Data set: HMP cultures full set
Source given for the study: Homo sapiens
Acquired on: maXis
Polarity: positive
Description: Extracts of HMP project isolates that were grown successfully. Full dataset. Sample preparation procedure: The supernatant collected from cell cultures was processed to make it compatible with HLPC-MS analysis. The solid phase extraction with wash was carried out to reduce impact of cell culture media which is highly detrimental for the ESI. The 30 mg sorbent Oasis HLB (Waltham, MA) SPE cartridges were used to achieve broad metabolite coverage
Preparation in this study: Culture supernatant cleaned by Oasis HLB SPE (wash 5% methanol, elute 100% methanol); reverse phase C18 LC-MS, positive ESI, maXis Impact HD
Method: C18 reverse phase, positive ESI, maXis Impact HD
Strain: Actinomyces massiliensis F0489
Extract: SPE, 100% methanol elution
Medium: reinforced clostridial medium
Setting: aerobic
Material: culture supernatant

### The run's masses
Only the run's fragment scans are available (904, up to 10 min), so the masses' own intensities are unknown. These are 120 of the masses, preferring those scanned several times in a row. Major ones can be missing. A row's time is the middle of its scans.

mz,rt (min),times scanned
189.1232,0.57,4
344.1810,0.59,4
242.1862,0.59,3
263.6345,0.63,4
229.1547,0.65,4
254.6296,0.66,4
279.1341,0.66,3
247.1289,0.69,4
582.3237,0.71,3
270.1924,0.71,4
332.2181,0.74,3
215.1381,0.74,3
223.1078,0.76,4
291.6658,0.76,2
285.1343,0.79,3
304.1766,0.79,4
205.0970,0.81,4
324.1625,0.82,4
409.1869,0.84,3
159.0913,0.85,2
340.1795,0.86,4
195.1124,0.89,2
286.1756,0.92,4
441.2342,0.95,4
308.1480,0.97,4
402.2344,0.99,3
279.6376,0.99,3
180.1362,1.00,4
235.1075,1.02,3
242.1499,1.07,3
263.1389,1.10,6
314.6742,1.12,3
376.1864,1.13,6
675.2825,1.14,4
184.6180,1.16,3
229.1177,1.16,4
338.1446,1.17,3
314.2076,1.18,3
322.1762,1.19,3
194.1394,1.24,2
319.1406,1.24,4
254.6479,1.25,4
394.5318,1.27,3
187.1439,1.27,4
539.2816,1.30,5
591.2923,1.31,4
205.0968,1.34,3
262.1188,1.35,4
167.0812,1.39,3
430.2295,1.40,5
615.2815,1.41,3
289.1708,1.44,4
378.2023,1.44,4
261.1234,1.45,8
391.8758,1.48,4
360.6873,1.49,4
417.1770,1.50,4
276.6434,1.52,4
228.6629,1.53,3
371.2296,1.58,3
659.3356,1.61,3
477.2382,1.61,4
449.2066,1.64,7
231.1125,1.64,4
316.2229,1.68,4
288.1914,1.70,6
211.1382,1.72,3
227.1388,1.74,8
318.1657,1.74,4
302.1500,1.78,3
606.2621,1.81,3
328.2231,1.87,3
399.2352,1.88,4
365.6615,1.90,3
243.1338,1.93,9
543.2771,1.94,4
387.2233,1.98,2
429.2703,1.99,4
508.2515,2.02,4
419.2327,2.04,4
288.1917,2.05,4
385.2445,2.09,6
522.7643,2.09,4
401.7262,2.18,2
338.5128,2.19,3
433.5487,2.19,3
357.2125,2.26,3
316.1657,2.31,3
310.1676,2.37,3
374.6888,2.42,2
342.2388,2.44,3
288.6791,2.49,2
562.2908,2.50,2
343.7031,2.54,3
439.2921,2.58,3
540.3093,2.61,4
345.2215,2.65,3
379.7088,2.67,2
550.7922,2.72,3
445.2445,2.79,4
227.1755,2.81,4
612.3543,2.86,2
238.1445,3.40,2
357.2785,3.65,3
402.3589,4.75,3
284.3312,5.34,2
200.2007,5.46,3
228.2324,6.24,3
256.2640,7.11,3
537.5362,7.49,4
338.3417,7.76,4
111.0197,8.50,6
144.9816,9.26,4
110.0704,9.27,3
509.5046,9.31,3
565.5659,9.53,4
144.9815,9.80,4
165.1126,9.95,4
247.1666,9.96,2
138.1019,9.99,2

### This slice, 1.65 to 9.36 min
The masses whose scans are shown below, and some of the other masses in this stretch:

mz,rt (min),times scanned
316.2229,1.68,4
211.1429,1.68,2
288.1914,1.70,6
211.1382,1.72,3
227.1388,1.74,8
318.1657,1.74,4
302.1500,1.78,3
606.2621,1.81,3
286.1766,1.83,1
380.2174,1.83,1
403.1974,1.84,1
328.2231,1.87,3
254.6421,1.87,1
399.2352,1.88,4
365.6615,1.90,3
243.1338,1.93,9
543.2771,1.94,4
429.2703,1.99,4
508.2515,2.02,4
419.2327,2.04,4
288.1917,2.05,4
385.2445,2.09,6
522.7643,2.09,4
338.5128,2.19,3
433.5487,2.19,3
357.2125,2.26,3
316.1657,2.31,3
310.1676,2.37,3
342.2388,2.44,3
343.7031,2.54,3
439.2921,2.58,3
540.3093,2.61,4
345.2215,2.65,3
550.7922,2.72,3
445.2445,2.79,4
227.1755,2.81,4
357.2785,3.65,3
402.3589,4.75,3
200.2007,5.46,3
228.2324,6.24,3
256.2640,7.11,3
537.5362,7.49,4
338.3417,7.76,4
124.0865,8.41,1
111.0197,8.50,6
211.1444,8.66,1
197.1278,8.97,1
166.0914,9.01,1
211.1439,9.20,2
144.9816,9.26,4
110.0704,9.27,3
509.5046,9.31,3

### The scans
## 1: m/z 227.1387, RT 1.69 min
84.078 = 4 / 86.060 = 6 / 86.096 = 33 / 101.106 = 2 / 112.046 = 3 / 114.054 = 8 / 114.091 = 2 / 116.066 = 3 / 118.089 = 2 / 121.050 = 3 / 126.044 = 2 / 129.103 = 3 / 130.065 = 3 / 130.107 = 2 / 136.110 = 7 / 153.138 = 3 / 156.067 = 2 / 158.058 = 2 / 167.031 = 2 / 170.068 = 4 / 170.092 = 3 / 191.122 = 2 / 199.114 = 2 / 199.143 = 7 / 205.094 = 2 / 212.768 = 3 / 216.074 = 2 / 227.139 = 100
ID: C11H19N2O3+; most likely C11H18N2O3 as [M+H]+. No structure assigned. (p = 0.82). Class: Carboxylic acids and derivatives.
Peaks: m/z 86.060 C4H8NO+ loss of C7H11NO2 | m/z 86.096 C5H12N+ loss of C6H7NO3 | m/z 101.106 C5H13N2+ loss of C6H6O3 | m/z 114.054 C5H8NO2+ loss of C6H11NO | m/z 114.091 C6H12NO+ loss of C5H7NO2 | m/z 130.065 C9H8N+ | m/z 136.110 C9H14N+ loss of C2H5NO3 | m/z 153.138 C9H17N2+ loss of C2H2O3 | m/z 170.068 C7H10N2O3+• | m/z 199.143 C10H19N2O2+ loss of CO | m/z 227.139 precursor

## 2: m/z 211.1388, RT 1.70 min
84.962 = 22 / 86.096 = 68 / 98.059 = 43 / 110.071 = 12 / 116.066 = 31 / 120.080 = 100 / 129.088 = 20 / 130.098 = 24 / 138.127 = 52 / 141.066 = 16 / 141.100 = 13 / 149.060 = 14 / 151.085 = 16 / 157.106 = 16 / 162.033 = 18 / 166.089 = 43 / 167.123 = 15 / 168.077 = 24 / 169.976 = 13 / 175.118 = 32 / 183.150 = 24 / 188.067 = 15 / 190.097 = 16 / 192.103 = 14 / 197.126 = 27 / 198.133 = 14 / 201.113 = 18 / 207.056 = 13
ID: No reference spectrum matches. Formula: undetermined. Precursor loses 2 H2O to 175.118, 3 H2O to 157.106. Small ions: 138.127 C9H16N+.

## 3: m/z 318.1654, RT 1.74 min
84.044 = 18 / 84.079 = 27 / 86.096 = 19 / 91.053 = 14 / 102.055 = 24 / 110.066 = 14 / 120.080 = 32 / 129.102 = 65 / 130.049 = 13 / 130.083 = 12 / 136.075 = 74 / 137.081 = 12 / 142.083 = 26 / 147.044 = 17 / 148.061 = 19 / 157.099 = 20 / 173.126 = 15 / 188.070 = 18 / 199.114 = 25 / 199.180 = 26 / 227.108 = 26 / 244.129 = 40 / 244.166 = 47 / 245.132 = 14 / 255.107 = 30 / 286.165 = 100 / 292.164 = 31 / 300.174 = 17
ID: Best ion formula, uncertain: C13H24N3O6+. This scan alone may not settle the call. (p = 0.75).
Peaks: m/z 84.044 C4H6NO+ | m/z 86.096 C5H12N+ | m/z 91.053 C7H7+ | m/z 102.055 C4H8NO2+ | m/z 130.049 C5H8NO3+ loss of C8H16N2O3 | m/z 136.075 C8H10NO+ loss of C5H14N2O5 | m/z 147.044 C9H7O2+ | m/z 148.061 C5H10NO4+ loss of C8H14N2O2 | m/z 188.070 C11H10NO2+ | m/z 199.180 C11H23N2O+ loss of C2HNO5 | m/z 244.129 C10H18N3O4+ loss of C3H6O2 | m/z 244.166 C11H22N3O3+ loss of C2H2O3

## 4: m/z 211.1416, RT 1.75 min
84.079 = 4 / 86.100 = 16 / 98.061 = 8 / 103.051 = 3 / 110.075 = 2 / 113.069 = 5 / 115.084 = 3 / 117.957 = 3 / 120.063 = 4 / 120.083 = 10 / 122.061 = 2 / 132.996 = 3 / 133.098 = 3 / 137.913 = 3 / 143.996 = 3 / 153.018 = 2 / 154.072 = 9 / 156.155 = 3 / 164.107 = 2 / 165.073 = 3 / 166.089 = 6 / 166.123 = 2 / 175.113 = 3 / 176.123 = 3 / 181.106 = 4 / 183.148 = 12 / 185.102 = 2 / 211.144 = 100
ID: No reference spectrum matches. Formula: undetermined. Small ions: 84.079 C5H10N+. Possible markers: 84.079 (lysine or pipecolate immonium).

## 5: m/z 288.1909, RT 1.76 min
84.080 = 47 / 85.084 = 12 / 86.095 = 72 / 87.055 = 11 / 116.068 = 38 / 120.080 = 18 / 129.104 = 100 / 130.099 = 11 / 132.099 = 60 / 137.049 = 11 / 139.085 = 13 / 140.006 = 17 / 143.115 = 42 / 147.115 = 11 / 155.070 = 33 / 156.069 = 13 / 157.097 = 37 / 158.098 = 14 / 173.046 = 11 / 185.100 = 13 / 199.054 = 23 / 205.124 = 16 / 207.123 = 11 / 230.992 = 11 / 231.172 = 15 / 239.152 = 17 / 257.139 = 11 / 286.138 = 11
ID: The ion is C13H26N3O4+. This scan alone may not settle the call.

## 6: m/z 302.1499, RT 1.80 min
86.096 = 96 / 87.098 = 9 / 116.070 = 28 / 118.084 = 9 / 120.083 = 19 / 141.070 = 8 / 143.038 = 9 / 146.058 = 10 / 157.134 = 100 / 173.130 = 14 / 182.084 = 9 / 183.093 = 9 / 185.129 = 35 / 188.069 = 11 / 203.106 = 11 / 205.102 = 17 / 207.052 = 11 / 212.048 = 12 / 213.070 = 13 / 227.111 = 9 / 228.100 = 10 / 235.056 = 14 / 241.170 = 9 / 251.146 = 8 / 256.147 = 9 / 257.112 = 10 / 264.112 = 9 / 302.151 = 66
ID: Best ion formula, uncertain: C16H20N3O3+. This scan alone may not settle the call.

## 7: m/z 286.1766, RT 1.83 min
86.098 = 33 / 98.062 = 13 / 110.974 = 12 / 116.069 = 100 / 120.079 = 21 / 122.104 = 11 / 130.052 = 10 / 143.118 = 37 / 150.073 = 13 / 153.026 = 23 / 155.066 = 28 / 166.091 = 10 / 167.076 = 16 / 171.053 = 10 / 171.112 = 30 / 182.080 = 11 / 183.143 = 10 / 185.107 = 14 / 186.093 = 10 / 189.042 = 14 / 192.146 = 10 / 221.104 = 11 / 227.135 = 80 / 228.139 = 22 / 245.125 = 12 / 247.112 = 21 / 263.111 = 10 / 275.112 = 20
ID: Best ion formula, uncertain: C13H24N3O4+. This scan alone may not settle the call. Much of the strong signal is not assigned to this ion.

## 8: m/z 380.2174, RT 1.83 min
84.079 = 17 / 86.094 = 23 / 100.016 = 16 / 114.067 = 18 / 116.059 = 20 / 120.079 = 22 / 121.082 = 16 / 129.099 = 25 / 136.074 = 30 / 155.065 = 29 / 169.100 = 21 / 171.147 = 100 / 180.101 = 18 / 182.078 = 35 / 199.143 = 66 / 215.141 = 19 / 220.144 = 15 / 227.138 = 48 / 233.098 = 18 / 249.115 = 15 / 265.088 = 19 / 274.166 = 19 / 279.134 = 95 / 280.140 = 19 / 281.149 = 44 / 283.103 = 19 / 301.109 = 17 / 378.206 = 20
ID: Best ion formula, uncertain: C19H30N3O5+. (p = 0.60).
Peaks: m/z 155.065 C3H11N2O5+ | m/z 169.100 C13H13+ | m/z 171.147 C9H19N2O+ | m/z 180.101 C10H14NO2+ | m/z 182.078 C4H12N3O5+ loss of C15H18 | m/z 199.143 C10H19N2O2+ loss of C9H11NO3 | m/z 220.144 C12H18N3O+ loss of C7H12O4 | m/z 227.138 C11H19N2O3+ loss of C8H11NO2 | m/z 249.115 C17H15NO+• | m/z 274.166 C13H24NO5+ loss of C6H6N2 | m/z 279.134 C14H19N2O4+ loss of C5H11NO | m/z 281.149 C14H21N2O4+ loss of C5H9NO
Structure candidates for C19H29N3O5 [M+H]+, most likely first: 7% CC(C)CC(NC(=O)C(C)CN)C(=O)NC(Cc1ccc(O)cc1)C(=O)O | 6% Val-Val-Tyr, CC(C)C(N)C(=O)NC(C(=O)NC(Cc1ccc(O)cc1)C(=O)O)C(C)C | 87% not listed

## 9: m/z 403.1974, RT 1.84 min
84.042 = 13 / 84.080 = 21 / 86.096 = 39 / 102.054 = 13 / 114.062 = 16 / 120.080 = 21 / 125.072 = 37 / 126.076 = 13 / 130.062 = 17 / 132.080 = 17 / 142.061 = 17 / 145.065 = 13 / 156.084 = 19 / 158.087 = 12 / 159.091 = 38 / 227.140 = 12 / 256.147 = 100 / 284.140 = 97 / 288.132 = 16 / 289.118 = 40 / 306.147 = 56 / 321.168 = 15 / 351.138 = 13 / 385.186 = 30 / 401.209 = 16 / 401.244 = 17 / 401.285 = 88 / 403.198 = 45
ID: Tentatively CC(O)C(NC(=O)C(Cc1c[nH]c2ccccc12)NC(=O)C1CCCN1)C(=O)O or a related isomer (C20H26N4O5, [M+H]+). (p = 0.60).
Peaks: m/z 84.080 C5H10N+ | m/z 86.096 C5H12N+ | m/z 102.054 C4H8NO2+ | m/z 132.080 C9H10N+ | m/z 142.061 C5H8N3O2+ | m/z 145.065 C10H9O+ | m/z 159.091 C10H11N2+ | m/z 227.140 C14H17N3+• | m/z 256.147 C17H20O2+• | m/z 284.140 C16H18N3O2+ loss of C4H9NO3 | m/z 288.132 C15H18N3O3+ loss of C5H9NO2 | m/z 289.118 C15H17N2O4+ loss of C5H10N2O | m/z 385.186 C20H25N4O4+ loss of H2O | m/z 403.198 precursor

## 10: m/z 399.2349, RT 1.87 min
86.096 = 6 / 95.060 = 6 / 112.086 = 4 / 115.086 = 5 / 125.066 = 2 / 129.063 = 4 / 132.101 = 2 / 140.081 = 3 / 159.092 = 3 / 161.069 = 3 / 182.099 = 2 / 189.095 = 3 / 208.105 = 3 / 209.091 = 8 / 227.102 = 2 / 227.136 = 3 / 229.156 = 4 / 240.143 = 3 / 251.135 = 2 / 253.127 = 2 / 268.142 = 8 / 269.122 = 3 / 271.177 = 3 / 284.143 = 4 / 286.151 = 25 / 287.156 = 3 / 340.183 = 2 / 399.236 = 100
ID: C17H31N6O5+; most likely C17H30N6O5 as [M+H]+. No structure assigned. (p = 0.72).
Peaks: m/z 86.096 C5H12N+ | m/z 95.060 C5H7N2+ | m/z 112.086 C5H10N3+ | m/z 115.086 C5H11N2O+ | m/z 132.101 C6H14NO2+ | m/z 140.081 C6H10N3O+ | m/z 159.092 C10H11N2+ | m/z 209.091 C10H13N2O3+ loss of C7H18N4O2 | m/z 227.102 C10H15N2O4+ loss of C7H16N4O | m/z 227.136 C6H19N4O5+ loss of C11H12N2 | m/z 229.156 C11H21N2O3+ loss of C6H10N4O2 | m/z 240.143 C10H18N5O2+ loss of C7H13NO3 | m/z 251.135 C8H19N4O5+ loss of C9H12N2 | m/z 253.127 C11H17N4O3+ loss of C6H14N2O2 | m/z 269.122 C11H17N4O4+ loss of C6H14N2O | m/z 286.151 C11H20N5O4+ loss of C6H11NO | m/z 399.236 precursor

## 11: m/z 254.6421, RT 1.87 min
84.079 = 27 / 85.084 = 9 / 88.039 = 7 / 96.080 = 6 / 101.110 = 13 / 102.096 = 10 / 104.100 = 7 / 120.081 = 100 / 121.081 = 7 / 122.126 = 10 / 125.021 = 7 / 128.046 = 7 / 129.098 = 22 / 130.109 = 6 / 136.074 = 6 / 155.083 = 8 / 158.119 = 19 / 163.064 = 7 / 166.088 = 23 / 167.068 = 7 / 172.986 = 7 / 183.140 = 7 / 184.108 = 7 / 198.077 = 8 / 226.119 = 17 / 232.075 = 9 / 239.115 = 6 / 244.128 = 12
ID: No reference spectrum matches. Formula: undetermined.

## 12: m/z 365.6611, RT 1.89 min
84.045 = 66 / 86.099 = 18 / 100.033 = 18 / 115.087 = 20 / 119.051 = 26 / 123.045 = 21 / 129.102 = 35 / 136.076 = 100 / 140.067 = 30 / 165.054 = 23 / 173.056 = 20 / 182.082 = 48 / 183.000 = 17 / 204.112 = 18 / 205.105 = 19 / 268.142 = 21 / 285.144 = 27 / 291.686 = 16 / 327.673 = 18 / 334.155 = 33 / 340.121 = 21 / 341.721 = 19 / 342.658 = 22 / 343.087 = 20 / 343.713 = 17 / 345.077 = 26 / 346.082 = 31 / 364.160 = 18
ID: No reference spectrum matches. Formula: undetermined. Small ions: 123.045 C7H7O2+, 115.087 C5H11N2O+, 84.045 C4H6NO+. Possible markers: 84.045 (glutamate or glutamine fragment).

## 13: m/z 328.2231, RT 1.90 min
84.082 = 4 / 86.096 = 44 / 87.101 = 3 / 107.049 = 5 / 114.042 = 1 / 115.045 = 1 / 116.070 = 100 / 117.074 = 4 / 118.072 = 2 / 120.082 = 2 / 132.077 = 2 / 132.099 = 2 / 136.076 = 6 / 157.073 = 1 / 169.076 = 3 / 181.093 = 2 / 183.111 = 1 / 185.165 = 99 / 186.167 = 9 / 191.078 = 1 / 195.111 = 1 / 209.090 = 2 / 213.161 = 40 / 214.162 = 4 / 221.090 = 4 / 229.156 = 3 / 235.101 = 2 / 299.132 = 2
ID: C16H30N3O4+; most likely C16H29N3O4 as [M+H]+. No structure assigned. (p = 0.96). Class: Carboxylic acids and derivatives.
Peaks: m/z 86.096 C5H12N+ | m/z 107.049 C7H7O+ | m/z 116.070 C5H10NO2+ | m/z 136.076 C8H10NO+ loss of C8H20N2O3 | m/z 185.165 C10H21N2O+ loss of C6H9NO3 | m/z 213.161 C11H21N2O2+ loss of C5H9NO2
Structure candidates for C16H29N3O4 [M+H]+, most likely first: 10% Ile-Val-Pro, CCC(C)C(N)C(=O)NC(C(=O)N1CCCC1C(=O)O)C(C)C | 8% Val-Ile-Pro, CCC(C)C(NC(=O)C(N)C(C)C)C(=O)N1CCCC1C(=O)O | 6% Leu-Val-Pro, CC(C)CC(N)C(=O)NC(C(=O)N1CCCC1C(=O)O)C(C)C | 4% Val-Leu-Pro, CC(C)CC(NC(=O)C(N)C(C)C)C(=O)N1CCCC1C(=O)O | 72% not listed

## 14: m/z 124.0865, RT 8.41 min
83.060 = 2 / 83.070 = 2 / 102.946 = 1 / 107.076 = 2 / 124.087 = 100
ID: The ion is C6H10N3+.

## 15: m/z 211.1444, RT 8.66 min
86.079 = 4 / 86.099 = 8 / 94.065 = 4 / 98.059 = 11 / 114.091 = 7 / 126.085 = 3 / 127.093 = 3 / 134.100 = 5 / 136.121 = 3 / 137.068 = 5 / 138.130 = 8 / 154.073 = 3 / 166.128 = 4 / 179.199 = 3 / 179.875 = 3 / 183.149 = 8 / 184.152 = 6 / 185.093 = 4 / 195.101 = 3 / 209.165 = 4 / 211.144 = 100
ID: Tentatively Cyclo(proline-leucine), CC(C)CC1NC(=O)C2CCCN2C1=O or a related isomer (C11H18N2O2, [M+H]+).

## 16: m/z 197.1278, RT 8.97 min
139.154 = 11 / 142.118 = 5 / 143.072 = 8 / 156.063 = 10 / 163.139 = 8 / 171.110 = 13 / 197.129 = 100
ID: Best ion formula, uncertain: C10H17N2O2+. This scan alone may not settle the call.

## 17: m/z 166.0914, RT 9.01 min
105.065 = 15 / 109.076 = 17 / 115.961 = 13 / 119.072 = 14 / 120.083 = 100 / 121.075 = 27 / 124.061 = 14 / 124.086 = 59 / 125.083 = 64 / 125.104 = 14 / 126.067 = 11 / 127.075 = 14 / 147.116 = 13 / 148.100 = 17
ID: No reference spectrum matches. Formula: undetermined.

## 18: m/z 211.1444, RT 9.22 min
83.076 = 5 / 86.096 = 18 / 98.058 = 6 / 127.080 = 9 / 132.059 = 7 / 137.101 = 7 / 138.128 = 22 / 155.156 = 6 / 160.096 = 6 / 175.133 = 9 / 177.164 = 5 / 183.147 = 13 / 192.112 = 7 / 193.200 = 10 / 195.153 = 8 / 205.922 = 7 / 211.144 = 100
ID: C11H19N2O2+; most likely C11H18N2O2 as [M+H]+. No structure assigned.

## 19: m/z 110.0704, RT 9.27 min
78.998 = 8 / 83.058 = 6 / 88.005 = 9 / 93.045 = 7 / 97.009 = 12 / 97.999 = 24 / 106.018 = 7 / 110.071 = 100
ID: The ion is C5H8N3+. This scan alone may not settle the call.

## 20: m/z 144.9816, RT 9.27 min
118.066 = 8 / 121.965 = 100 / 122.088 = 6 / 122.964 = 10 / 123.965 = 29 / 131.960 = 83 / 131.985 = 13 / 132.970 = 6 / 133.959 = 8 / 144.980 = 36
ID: Likely inorganic or metal-containing ion. (p = 0.80)

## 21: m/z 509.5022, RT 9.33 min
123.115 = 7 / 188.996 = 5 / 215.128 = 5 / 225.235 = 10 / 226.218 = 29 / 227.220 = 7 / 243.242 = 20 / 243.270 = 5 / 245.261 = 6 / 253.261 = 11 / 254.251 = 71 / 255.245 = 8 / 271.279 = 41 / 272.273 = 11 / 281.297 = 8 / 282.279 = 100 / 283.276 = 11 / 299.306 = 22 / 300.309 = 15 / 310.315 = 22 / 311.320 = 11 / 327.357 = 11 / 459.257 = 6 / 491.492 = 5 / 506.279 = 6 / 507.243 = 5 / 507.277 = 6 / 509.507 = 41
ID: Best ion formula, uncertain: C32H65N2O2+. This scan alone may not settle the call.

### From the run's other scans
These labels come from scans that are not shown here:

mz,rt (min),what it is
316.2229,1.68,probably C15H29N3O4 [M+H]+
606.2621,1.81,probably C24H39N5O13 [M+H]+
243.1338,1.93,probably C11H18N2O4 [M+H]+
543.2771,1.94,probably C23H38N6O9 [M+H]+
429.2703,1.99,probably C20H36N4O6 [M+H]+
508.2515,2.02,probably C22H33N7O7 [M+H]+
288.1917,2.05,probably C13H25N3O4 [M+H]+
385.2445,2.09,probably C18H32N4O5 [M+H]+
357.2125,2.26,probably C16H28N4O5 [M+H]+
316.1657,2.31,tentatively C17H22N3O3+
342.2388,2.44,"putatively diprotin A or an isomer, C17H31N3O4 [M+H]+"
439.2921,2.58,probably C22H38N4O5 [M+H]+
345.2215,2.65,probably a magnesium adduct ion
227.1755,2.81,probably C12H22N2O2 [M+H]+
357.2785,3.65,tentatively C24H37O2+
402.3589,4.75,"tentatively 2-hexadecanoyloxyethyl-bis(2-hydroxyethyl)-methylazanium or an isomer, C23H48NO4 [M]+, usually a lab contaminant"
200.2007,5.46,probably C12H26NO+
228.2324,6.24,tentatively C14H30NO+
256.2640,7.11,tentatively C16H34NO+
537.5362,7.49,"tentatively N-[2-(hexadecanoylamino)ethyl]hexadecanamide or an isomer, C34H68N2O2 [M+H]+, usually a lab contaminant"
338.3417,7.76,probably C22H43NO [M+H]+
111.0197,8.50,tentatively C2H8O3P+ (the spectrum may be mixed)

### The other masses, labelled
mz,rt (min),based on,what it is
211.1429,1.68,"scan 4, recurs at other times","not assigned (perhaps background, or a peak's tail)"
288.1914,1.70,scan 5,probably C13H26N3O4+
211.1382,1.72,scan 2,not assigned
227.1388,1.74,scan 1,probably C11H18N2O3 [M+H]+
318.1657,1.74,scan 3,tentatively C13H24N3O6+
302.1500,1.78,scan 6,tentatively C16H20N3O3+
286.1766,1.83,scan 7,tentatively C13H24N3O4+ (the spectrum may be mixed)
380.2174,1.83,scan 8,tentatively C19H30N3O5+
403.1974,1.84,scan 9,"tentatively CC(O)C(NC(=O)C(Cc1c[nH]c2ccccc12)NC(=O)C1CCCN1)C(=O)O or an isomer, C20H26N4O5 [M+H]+"
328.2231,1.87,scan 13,probably C16H29N3O4 [M+H]+
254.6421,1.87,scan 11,not assigned
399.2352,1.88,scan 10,probably C17H30N6O5 [M+H]+
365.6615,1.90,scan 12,not assigned
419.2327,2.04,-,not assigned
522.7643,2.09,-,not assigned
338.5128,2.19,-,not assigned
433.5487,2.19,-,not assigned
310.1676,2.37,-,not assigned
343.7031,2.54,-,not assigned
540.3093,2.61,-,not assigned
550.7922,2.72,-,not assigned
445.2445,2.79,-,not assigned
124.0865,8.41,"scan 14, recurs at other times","probably C6H10N3+ (perhaps background, or a peak's tail)"
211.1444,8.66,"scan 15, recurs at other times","tentatively Cyclo(proline-leucine) or an isomer, C11H18N2O2 [M+H]+ (perhaps background, or a peak's tail)"
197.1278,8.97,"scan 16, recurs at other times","tentatively C10H17N2O2+ (perhaps background, or a peak's tail)"
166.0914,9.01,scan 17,not assigned
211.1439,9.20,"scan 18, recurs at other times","probably C11H18N2O2 [M+H]+ (perhaps background, or a peak's tail)"
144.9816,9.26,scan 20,probably an inorganic or metal-containing ion
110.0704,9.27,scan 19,probably C5H8N3+
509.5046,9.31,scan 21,tentatively C32H65N2O2+